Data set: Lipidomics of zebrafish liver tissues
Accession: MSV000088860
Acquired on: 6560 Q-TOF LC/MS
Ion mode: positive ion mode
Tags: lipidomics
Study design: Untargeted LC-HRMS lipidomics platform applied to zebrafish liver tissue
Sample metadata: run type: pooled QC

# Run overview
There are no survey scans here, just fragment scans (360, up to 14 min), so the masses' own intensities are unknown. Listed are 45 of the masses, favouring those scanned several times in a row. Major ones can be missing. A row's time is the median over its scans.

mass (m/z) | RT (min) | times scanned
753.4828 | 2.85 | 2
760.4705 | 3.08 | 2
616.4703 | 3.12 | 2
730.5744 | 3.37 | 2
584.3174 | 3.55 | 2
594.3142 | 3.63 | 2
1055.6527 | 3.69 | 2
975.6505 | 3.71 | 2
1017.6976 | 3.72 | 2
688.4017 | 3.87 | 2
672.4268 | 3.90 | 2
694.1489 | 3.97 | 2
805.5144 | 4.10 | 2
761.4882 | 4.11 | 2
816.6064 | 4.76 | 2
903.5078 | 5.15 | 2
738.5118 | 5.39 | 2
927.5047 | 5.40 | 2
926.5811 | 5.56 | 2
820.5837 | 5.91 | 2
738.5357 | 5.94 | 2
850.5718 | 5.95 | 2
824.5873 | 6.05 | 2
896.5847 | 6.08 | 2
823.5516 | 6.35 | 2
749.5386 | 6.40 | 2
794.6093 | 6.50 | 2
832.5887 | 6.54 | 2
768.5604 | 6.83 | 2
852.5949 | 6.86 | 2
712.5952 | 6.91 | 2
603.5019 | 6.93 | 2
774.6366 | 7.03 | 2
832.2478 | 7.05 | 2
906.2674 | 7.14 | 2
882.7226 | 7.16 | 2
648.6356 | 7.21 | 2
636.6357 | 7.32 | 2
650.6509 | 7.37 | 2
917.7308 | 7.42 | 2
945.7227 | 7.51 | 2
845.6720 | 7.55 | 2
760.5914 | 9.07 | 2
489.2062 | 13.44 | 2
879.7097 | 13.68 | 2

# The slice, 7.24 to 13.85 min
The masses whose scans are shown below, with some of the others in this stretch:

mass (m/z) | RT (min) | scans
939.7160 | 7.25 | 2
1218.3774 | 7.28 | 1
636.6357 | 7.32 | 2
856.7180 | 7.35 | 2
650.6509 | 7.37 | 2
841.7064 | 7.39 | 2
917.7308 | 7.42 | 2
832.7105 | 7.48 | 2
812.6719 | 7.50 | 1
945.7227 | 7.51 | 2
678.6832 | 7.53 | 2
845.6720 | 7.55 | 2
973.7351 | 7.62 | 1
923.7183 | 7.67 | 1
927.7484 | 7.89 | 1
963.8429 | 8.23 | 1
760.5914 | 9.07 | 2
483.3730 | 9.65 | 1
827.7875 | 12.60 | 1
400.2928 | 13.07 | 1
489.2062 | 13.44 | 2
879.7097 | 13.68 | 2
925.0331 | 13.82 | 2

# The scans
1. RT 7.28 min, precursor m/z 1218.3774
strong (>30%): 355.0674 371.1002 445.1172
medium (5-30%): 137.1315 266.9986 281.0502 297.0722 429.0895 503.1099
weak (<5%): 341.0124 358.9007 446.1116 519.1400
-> Reads as siloxane background ion.

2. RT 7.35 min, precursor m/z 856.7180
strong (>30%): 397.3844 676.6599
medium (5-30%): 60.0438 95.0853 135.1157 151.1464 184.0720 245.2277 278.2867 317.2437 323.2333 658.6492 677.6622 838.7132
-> Low-mass fragments fit 95.0853 C7H11+, 60.0438 C2H6NO+. Formula: undetermined. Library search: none.

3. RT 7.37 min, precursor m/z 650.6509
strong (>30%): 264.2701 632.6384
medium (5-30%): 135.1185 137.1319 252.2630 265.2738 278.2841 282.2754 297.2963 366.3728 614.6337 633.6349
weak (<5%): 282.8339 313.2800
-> C42H84NO3+; most likely C42H83NO3 as [M+H]+. No structure assigned. A better scan would help confirm this.

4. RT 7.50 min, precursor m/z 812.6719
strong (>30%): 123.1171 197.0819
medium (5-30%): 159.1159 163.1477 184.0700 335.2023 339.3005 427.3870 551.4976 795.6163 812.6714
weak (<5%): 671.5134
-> Low-mass fragments fit 163.1477 C12H19+, 159.1159 C12H15+, 123.1171 C9H15+. Formula: undetermined. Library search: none.

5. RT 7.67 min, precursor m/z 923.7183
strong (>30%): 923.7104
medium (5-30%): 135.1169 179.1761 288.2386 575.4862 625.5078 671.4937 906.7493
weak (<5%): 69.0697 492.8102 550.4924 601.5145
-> Low-mass fragments fit 135.1169 C10H15+, 69.0697 C5H9+. Formula: undetermined. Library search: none.

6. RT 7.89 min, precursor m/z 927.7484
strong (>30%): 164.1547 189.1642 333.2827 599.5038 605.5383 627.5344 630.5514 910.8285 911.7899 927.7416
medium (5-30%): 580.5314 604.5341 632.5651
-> Peaks explained: 627.5344 C41H71O4+, 599.5038 C39H67O4+, 189.1642 C14H21+. Ion formula probably C61H99O6+.

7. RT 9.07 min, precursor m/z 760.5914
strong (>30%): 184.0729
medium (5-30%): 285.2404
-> C42H83NO8P+; most likely C42H82NO8P as [M+H]+. No structure assigned. Likely class: Glycerophospholipids. A better scan would help confirm this.

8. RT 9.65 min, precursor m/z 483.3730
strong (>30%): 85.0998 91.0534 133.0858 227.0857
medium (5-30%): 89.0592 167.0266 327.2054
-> Low-mass fragments fit 91.0534 C7H7+, 89.0592 C4H9O2+. Formula: undetermined. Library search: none.

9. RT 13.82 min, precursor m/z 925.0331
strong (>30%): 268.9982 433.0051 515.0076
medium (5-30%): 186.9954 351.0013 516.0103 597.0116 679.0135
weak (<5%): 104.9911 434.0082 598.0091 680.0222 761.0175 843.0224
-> Probably not a sample metabolite as such: salt cluster ion, C22H33O22Na12+.

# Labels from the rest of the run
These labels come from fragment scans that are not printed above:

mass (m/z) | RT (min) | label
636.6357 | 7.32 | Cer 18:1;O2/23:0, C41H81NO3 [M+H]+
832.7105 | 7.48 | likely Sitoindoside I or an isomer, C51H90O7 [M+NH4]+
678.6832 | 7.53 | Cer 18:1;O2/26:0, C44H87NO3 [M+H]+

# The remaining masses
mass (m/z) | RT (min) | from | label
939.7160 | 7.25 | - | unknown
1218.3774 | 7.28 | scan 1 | probably a siloxane background ion
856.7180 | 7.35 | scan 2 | unknown
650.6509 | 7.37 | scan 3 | probably C42H83NO3 [M+H]+
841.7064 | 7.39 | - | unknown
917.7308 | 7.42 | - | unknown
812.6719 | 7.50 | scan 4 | unknown
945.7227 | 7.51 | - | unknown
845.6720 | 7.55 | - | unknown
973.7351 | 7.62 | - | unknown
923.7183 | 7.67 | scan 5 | unknown
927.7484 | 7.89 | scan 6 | tentatively C61H99O6+
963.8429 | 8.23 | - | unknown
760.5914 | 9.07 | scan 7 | probably C42H82NO8P [M+H]+
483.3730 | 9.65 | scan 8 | unknown
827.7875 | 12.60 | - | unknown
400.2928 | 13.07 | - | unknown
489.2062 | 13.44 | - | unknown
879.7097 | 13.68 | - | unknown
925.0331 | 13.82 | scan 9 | probably a salt cluster ion